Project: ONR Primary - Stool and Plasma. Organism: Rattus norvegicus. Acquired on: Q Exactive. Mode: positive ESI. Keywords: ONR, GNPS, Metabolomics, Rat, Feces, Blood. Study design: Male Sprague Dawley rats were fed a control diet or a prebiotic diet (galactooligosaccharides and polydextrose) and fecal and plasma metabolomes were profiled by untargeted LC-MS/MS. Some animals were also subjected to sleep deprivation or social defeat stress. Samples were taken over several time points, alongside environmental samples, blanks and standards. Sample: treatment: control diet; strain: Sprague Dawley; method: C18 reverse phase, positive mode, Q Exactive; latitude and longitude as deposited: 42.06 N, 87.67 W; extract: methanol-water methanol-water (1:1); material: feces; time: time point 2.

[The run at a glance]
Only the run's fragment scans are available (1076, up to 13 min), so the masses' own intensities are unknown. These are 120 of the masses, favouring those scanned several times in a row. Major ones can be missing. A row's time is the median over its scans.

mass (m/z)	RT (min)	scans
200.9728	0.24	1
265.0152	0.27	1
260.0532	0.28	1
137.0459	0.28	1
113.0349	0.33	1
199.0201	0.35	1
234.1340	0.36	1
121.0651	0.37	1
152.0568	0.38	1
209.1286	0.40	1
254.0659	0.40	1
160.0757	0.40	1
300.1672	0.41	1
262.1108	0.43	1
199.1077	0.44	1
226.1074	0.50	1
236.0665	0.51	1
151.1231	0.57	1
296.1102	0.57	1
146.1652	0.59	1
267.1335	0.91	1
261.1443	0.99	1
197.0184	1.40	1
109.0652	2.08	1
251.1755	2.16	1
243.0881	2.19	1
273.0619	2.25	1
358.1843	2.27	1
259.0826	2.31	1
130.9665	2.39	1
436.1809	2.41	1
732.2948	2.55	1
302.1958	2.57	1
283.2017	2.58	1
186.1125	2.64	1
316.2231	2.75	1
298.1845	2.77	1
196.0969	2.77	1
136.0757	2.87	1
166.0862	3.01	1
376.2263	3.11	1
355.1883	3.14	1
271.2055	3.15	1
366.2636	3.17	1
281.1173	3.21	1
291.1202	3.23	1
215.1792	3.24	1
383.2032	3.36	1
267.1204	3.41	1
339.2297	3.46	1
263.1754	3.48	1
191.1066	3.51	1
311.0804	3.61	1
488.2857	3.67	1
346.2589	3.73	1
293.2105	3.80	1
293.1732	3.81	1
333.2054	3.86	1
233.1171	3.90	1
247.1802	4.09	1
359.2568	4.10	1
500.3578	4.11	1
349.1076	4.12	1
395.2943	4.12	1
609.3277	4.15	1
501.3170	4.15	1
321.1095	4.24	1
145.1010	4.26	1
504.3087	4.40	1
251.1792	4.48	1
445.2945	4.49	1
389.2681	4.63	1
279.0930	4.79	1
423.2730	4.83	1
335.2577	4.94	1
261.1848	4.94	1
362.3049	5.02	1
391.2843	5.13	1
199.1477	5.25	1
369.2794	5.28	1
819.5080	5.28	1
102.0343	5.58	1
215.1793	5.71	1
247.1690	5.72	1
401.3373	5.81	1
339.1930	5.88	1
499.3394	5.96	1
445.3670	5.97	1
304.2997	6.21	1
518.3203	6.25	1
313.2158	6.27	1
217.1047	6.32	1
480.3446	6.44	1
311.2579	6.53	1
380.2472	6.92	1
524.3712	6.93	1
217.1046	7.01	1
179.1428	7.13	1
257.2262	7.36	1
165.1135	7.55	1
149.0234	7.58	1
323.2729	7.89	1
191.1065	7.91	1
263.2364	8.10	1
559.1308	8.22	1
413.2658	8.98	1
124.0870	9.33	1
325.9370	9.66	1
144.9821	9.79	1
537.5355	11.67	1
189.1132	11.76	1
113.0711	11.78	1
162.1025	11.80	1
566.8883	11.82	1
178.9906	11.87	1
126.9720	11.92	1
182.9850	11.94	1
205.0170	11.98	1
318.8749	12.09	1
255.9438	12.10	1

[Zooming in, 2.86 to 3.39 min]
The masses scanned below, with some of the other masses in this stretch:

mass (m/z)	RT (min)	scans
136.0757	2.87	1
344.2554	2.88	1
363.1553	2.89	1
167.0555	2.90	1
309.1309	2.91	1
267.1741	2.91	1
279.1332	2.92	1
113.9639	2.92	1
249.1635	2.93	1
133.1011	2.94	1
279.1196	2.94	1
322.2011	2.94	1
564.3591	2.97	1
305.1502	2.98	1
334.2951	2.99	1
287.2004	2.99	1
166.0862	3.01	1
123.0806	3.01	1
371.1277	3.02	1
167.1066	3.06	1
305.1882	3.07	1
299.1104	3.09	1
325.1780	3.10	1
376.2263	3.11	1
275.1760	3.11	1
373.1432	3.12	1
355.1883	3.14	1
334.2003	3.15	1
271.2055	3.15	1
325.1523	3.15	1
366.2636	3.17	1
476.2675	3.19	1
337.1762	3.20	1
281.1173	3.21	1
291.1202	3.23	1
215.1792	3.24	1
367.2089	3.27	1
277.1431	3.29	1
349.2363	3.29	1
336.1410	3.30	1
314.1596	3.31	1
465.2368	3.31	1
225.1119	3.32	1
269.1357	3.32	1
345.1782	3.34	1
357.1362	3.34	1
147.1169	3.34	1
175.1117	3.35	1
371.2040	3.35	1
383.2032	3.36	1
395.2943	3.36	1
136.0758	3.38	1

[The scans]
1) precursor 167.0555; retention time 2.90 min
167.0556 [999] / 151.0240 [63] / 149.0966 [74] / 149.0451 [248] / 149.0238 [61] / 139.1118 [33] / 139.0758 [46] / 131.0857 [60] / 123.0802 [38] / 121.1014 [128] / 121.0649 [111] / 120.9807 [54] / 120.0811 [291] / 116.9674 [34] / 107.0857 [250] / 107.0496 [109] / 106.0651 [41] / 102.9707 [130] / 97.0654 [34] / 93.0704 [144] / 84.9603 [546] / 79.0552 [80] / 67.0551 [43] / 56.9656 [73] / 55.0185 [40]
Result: Best ion formula, uncertain: C6H7N4O2+. This scan alone may not settle the call.

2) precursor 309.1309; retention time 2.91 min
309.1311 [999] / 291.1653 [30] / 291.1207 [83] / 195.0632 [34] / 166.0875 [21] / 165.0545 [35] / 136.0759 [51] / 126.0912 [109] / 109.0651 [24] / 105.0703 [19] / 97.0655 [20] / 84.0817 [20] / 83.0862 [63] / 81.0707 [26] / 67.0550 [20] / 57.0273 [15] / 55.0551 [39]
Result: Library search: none. No formula scored well. Neutral losses: H2O to 291.1207. Small ions: 136.0759 C8H10NO+, 126.0912 C7H12NO+, 109.0651 C7H9O+, 105.0703 C8H9+, 97.0655 C6H9O+, 83.0862 C6H11+.

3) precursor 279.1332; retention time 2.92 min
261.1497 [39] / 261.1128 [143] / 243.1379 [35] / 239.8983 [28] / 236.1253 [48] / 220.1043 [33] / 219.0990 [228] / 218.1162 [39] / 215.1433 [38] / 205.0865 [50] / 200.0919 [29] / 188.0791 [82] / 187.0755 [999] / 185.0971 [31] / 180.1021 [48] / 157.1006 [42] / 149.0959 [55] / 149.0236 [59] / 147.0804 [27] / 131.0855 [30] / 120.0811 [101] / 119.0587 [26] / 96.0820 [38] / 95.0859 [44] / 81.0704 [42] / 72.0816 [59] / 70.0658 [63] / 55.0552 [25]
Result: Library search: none. Candidate ion formulas, none certain: C14H19N2O4+ 0.25. Small ions: 120.0811 C8H10N+, 70.0658 C4H8N+.

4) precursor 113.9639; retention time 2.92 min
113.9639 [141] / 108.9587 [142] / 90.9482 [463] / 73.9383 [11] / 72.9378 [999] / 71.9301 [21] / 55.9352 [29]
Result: Likely iron adduct ion: FeC2H4NO+.

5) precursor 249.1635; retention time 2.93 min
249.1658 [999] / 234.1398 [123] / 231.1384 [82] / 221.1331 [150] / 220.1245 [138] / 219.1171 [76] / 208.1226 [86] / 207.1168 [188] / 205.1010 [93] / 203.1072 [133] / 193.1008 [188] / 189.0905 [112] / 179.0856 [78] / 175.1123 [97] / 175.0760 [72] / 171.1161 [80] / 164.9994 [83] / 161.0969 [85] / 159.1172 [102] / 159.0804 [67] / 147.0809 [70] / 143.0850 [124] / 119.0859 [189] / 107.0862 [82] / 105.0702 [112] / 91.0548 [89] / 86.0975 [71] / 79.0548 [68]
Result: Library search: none. No formula scored well. Neutral losses: C2H4 to 221.1331, C3H6 to 207.1168, C4H8 to 193.1008, C6H6 to 171.1161. Small ions: 159.1172 C12H15+, 119.0859 C9H11+, 107.0862 C8H11+, 105.0702 C8H9+, 91.0548 C7H7+, 79.0548 C6H7+.

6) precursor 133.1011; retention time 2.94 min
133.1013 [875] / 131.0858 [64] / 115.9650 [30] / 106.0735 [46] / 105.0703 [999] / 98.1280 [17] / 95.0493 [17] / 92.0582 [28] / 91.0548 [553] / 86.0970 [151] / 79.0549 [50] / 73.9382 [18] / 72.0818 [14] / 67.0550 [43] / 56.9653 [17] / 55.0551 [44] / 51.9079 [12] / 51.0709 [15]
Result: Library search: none. No formula scored well. Neutral losses: C2H4 to 105.0703, C3H6 to 91.0548. Small ions: 131.0858 C10H11+, 105.0703 C8H9+, 91.0548 C7H7+, 79.0549 C6H7+.

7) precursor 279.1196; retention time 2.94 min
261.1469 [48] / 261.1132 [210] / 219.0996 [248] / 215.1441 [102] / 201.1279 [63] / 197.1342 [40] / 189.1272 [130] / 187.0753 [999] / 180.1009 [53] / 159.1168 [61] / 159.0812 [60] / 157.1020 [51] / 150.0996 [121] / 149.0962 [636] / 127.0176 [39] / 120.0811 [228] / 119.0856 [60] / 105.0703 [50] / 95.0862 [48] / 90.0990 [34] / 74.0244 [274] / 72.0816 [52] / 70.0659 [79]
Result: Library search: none. No formula scored well. Neutral losses: C2H4O2 to 219.0996. Small ions: 149.0962 C10H13O+, 119.0856 C9H11+, 105.0703 C8H9+, 74.0244 C2H4NO2+, 70.0659 C4H8N+.

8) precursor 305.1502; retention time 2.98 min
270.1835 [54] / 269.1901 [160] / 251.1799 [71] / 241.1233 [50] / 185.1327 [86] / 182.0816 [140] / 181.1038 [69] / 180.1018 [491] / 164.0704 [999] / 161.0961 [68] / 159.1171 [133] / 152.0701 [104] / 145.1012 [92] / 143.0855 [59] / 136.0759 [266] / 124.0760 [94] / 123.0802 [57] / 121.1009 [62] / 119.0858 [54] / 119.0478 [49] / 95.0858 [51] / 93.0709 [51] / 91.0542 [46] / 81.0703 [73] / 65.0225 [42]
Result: Composition C16H21N2O4+; not identified further. This scan alone may not settle the call.
Peaks:
  m/z 65.0225 CH5O3+
  m/z 81.0703 C6H9+
  m/z 91.0542 C7H7+
  m/z 93.0709 C7H9+
  m/z 95.0858 C7H11+
  m/z 119.0858 C9H11+
  m/z 121.1009 C9H13+
  m/z 123.0802 C8H11O+
  m/z 124.0760 C7H10NO+
  m/z 136.0759 C8H10NO+
  m/z 143.0855 C11H11+
  m/z 145.1012 C11H13+
  m/z 152.0701 C8H10NO2+
  m/z 159.1171 C12H15+
  m/z 161.0961 C11H13O+
  m/z 164.0704 C9H10NO2+
  m/z 180.1018 C10H14NO2+
  m/z 182.0816 C9H12NO3+
  m/z 185.1327 C14H17+

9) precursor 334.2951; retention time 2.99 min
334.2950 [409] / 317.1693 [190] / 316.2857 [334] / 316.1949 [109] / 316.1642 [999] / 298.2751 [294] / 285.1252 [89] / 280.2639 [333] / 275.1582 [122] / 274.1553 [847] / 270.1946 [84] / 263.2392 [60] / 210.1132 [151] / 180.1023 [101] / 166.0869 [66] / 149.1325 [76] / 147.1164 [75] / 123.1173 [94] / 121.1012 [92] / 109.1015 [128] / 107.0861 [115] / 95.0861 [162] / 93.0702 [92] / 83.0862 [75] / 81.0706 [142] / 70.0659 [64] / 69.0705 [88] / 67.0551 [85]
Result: Best ion formula, uncertain: C18H40NO4+. This spectrum alone may not be enough to confirm it.

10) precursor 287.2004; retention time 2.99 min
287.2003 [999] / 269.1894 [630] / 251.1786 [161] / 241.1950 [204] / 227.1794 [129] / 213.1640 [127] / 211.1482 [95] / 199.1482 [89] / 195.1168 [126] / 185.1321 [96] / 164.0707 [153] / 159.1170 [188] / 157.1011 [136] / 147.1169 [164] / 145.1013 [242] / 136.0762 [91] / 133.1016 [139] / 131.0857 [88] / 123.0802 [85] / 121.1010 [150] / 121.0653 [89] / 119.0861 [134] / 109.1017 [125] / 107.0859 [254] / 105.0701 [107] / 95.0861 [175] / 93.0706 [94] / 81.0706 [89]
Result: Composition C19H27O2+; not identified further.
Ranked candidates for C19H26O2 [M+H]+:
  0.06 CC12CCC3C(CC=C4CCCCC43C)C1CC(=O)C2=O
  0.04 CC12CCC3C(CC=C4CCCC(=O)C43C)C1CCC2=O
  0.90 not listed
Peaks:
  m/z 81.0706 C6H9+
  m/z 93.0706 C7H9+
  m/z 95.0861 C7H11+
  m/z 105.0701 C8H9+
  m/z 107.0859 C8H11+
  m/z 109.1017 C8H13+
  m/z 119.0861 C9H11+
  m/z 121.0653 C8H9O+
  m/z 121.1010 C9H13+
  m/z 123.0802 C8H11O+
  m/z 131.0857 C10H11+
  m/z 133.1016 C10H13+
  m/z 145.1013 C11H13+
  m/z 147.1169 C11H15+
  m/z 157.1011 C12H13+
  m/z 159.1170 C12H15+
  m/z 185.1321 C14H17+
  m/z 199.1482 C15H19+
  m/z 211.1482 C16H19+
  m/z 213.1640 C16H21+
  m/z 227.1794 C17H23+
  m/z 241.1950 C18H25+
  m/z 287.2003 C19H27O2+ precursor

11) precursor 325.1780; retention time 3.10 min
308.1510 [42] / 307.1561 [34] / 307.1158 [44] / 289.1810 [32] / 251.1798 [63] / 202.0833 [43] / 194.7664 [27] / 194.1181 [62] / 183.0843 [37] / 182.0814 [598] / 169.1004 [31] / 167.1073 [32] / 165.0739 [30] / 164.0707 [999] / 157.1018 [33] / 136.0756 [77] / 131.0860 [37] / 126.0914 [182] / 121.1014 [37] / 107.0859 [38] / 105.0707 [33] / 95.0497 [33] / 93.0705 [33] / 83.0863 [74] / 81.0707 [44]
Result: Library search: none. Candidate ion formulas, none certain: C13H29N2O5S+ 0.11. Small ions: 136.0756 C8H10NO+, 126.0914 C7H12NO+, 83.0863 C6H11+.

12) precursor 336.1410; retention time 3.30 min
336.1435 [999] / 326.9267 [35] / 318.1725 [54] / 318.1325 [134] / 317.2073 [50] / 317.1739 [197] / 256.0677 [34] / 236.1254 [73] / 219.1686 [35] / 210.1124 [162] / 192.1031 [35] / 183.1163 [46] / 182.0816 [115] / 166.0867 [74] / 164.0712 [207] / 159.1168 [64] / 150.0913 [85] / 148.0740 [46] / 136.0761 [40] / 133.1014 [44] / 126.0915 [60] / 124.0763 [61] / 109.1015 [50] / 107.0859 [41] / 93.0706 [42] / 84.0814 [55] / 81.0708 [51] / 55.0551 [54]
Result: Best ion formula, uncertain: C15H23NNaO6+. This scan alone may not settle the call.
Peaks:
  m/z 55.0551 C4H7+
  m/z 81.0708 C6H9+
  m/z 84.0814 C5H10N+
  m/z 93.0706 C7H9+
  m/z 107.0859 C8H11+
  m/z 109.1015 C8H13+
  m/z 124.0763 C7H10NO+
  m/z 126.0915 C7H12NO+
  m/z 133.1014 C10H13+
  m/z 136.0761 C8H10NO+
  m/z 148.0740 C7H11NNaO+
  m/z 150.0913 C9H12NO+
  m/z 159.1168 C12H15+
  m/z 164.0712 C9H10NO2+
  m/z 166.0867 C9H12NO2+
  m/z 182.0816 C9H12NO3+
  m/z 183.1163 C14H15+
  m/z 192.1031 C11H14NO2+
  m/z 210.1124 C11H16NO3+
  m/z 236.1254 C11H19NNaO3+
  m/z 318.1325 C15H21NNaO5+
  m/z 336.1435 C15H23NNaO6+ precursor

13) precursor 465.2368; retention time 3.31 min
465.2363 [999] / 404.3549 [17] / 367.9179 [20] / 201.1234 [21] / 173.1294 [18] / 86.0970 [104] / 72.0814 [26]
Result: Best ion formula, uncertain: C25H34N2NaO5+. Another ion of the same compound would help confirm this.
Peaks:
  m/z 72.0814 C4H10N+
  m/z 86.0970 C5H12N+
  m/z 173.1294 C8H17N2O2+
  m/z 201.1234 C9H17N2O3+
  m/z 465.2363 C25H34N2NaO5+ precursor

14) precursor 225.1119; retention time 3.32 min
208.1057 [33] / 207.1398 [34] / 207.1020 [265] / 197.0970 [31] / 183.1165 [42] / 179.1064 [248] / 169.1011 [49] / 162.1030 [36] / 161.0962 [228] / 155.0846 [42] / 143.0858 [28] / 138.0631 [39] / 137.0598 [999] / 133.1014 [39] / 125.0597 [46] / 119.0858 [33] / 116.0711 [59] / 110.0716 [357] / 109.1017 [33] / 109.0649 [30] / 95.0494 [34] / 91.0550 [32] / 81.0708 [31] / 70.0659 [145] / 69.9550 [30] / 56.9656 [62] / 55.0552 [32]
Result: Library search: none. No formula scored well. Neutral losses: H2O to 207.1020, CH2O2 to 179.1064, CH2O2 + H2O to 161.0962. Small ions: 116.0711 C5H10NO2+, 110.0716 C5H8N3+.

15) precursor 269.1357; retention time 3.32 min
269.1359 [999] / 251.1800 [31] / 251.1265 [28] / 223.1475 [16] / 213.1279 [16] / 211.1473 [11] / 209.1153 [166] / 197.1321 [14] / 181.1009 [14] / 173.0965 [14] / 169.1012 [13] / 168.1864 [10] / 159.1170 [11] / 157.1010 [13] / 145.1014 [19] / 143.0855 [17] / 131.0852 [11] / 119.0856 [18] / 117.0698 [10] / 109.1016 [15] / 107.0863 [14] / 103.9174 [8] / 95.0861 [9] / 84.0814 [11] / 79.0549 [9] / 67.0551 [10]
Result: Best ion formula, uncertain: C12H22NaO5+.
Peaks:
  m/z 67.0551 C5H7+
  m/z 79.0549 C6H7+
  m/z 95.0861 C7H11+
  m/z 107.0863 C8H11+
  m/z 109.1016 C8H13+
  m/z 117.0698 C9H9+
  m/z 119.0856 C9H11+
  m/z 131.0852 C10H11+
  m/z 143.0855 C11H11+
  m/z 145.1014 C11H13+
  m/z 173.0965 C12H13O+
  m/z 209.1153 C10H18NaO3+
  m/z 251.1265 C12H20NaO4+
  m/z 269.1359 C12H22NaO5+ precursor

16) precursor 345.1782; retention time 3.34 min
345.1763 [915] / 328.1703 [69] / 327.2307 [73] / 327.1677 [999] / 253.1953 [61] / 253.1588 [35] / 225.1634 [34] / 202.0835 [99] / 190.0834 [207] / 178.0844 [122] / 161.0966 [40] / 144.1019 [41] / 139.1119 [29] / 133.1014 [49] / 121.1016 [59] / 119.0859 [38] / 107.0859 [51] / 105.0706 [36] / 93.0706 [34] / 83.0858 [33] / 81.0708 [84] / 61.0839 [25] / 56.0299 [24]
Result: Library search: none. Candidate ion formulas, none certain: C17H26N2NaO4+ 0.09. Neutral losses: H2O to 327.1677. Small ions: 121.1016 C9H13+, 107.0859 C8H11+.

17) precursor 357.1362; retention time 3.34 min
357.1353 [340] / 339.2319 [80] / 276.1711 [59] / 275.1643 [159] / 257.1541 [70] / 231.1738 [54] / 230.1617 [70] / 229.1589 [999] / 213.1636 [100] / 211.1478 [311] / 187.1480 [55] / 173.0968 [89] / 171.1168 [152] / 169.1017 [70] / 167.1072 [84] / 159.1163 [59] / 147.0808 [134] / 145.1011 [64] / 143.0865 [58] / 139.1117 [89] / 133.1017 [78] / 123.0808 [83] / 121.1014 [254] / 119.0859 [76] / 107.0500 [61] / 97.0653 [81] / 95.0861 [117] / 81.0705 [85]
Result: Likely formula C17H24O6S ([M+H]+, ion C17H25O6S+).
Peaks:
  m/z 81.0705 C6H9+
  m/z 95.0861 C7H11+
  m/z 97.0653 C6H9O+
  m/z 107.0500 C7H7O+
  m/z 119.0859 C9H11+
  m/z 121.1014 C9H13+
  m/z 123.0808 C8H11O+
  m/z 133.1017 C10H13+
  m/z 139.1117 C9H15O+
  m/z 143.0865 C11H11+
  m/z 145.1011 C11H13+
  m/z 147.0808 C10H11O+
  m/z 159.1163 C12H15+
  m/z 167.1072 C10H15O2+
  m/z 169.1017 C13H13+
  m/z 171.1168 C13H15+
  m/z 173.0968 C12H13O+
  m/z 187.1480 C14H19+
  m/z 211.1478 C16H19+
  m/z 213.1636 C16H21+
  m/z 229.1589 C16H21O+
  m/z 257.1541 C17H21O2+
  m/z 275.1643 C17H23O3+
  m/z 357.1353 C17H25O6S+ precursor

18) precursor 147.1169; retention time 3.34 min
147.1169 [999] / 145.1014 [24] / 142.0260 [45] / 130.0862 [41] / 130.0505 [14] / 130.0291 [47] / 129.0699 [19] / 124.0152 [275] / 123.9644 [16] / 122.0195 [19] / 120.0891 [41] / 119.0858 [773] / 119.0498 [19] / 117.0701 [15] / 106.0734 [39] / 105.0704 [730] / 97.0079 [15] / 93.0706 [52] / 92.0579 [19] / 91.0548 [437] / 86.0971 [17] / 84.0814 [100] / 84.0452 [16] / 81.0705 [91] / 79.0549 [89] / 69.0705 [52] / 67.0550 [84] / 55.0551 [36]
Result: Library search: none. No formula scored well. Neutral losses: C2H4 to 119.0858, C3H6 to 105.0704, C4H8 to 91.0548, C5H8 to 79.0549. Small ions: 119.0858 C9H11+, 105.0704 C8H9+, 93.0706 C7H9+, 91.0548 C7H7+, 81.0705 C6H9+, 79.0549 C6H7+, 69.0705 C5H9+.

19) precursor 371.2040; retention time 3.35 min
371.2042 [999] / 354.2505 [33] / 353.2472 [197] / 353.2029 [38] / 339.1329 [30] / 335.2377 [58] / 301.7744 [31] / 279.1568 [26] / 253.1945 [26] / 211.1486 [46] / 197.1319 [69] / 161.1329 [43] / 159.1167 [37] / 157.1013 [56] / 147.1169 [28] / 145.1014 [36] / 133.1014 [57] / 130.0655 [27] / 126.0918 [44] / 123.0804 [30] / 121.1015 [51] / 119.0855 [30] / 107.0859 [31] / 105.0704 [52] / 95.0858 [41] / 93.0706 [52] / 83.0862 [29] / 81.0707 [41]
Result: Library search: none. No formula scored well. Small ions: 161.1329 C12H17+, 159.1167 C12H15+, 157.1013 C12H13+, 147.1169 C11H15+, 145.1014 C11H13+, 133.1014 C10H13+, 130.0655 C9H8N+, 126.0918 C7H12NO+, 123.0804 C8H11O+, 121.1015 C9H13+, 119.0855 C9H11+, 107.0859 C8H11+, 105.0704 C8H9+, 95.0858 C7H11+, 93.0706 C7H9+, 83.0862 C6H11+.

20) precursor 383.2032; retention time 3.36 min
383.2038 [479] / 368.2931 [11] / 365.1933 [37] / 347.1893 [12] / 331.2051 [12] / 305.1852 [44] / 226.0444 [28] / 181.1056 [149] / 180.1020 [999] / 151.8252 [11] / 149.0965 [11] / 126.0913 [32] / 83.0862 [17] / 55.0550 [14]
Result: Best ion formula, uncertain: C18H32NaO7+. This scan alone may not settle the call. Some main peaks are unassigned, so the spectrum may be mixed.

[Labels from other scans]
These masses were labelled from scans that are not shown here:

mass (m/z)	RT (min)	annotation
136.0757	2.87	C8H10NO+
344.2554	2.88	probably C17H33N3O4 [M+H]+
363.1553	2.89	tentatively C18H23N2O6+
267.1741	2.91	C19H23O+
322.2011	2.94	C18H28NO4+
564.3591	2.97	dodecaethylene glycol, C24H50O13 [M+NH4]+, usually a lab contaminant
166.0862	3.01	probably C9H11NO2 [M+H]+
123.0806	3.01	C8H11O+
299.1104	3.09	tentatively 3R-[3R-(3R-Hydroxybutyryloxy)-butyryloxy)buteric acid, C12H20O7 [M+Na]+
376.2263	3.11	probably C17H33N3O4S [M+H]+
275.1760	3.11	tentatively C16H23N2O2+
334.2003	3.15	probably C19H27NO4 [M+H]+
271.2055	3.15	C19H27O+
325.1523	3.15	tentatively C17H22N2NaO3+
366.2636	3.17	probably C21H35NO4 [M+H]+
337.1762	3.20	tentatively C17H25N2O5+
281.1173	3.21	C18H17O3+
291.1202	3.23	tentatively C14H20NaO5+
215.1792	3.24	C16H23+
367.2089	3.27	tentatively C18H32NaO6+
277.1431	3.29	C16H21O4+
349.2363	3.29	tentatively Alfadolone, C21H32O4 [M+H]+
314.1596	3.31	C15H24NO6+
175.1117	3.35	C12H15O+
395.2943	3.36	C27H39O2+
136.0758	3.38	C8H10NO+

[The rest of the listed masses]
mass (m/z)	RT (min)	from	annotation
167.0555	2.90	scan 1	tentatively C6H7N4O2+
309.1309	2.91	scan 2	unlabelled
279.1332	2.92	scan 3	unlabelled
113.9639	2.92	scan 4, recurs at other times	probably an iron adduct ion (perhaps background, or a peak's tail)
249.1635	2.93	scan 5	unlabelled
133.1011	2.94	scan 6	unlabelled
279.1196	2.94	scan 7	unlabelled
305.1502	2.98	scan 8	probably C16H21N2O4+
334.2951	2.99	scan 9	tentatively C18H40NO4+
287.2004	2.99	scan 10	C19H27O2+
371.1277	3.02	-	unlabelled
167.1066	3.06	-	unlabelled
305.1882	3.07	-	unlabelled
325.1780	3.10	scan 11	unlabelled
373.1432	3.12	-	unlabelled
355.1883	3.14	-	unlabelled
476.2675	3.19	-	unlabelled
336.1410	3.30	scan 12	tentatively C15H23NNaO6+
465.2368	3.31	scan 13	tentatively C25H34N2NaO5+
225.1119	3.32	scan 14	unlabelled
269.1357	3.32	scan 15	tentatively C12H22NaO5+
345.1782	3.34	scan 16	unlabelled
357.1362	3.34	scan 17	probably C17H24O6S [M+H]+
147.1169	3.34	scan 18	unlabelled
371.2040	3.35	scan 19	unlabelled
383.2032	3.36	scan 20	tentatively C18H32NaO7+ (the spectrum may be mixed)